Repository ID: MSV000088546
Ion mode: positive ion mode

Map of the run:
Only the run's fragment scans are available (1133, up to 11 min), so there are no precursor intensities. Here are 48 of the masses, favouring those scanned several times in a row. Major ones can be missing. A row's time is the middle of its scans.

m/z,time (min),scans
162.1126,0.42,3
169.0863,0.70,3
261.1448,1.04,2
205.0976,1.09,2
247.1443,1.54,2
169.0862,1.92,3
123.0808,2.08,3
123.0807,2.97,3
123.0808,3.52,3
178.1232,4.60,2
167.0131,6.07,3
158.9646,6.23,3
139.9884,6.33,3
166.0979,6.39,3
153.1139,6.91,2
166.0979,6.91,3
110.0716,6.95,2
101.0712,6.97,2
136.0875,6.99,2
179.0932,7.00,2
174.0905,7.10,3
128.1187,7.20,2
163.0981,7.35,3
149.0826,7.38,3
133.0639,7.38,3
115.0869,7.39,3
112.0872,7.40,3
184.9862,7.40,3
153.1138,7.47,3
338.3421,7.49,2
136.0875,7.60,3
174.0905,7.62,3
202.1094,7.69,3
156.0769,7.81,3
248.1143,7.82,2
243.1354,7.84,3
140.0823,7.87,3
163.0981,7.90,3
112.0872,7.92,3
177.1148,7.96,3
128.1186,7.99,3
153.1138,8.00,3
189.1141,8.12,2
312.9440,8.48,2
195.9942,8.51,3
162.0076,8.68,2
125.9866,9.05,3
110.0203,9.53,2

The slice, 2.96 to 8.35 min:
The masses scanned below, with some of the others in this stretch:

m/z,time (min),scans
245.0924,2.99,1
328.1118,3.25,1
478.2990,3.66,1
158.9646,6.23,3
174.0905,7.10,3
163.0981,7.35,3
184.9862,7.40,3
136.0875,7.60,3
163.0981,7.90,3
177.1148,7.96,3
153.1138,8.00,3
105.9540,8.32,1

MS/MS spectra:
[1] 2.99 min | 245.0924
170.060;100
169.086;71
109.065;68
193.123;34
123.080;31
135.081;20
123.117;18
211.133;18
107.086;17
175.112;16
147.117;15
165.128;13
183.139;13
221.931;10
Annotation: C13H13N2O3+; most likely C13H12N2O3 as [M+H]+. No structure assigned.

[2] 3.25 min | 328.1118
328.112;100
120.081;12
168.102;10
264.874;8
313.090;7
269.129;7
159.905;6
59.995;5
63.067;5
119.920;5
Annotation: C17H18N3O2S+; most likely C17H17N3O2S as [M+H]+. No structure assigned. This scan alone may not settle the call. Confidence 0.85.
Structure candidates for C17H17N3O2S [M+H]+, most likely first:
- COc1c(C)cnc(CSc2nc(O)c3ccccc3n2)c1C: 11%
- other: 89%
Peaks:
- 120.081: C8H10N+
- 168.102: C9H14NO2+
- 269.129: C16H17N2O2+ loss of CHNS
- 313.090: C16H15N3O2S+•
- 328.112: precursor

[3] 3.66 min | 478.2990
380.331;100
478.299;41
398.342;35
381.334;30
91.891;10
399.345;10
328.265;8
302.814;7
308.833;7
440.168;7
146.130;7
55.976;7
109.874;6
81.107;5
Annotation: Best ion formula, uncertain: C27H44NO4S+. Confidence 0.74.
Peaks:
- 328.265: C22H34NO+
- 380.331: C27H42N+ loss of H2O4S
- 398.342: C27H44NO+ loss of SO3
- 478.299: precursor

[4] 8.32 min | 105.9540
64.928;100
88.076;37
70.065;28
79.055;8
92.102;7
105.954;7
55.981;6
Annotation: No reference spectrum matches. Formula: undetermined.

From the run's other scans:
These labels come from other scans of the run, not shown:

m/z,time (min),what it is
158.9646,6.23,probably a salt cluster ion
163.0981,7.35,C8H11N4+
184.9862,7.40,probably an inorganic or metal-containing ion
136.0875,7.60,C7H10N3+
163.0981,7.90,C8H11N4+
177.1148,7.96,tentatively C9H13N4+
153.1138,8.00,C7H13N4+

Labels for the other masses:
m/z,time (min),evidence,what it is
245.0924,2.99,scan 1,probably C13H12N2O3 [M+H]+
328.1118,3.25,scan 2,probably C17H17N3O2S [M+H]+
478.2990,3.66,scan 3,tentatively C27H44NO4S+
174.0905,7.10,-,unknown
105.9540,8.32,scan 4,unknown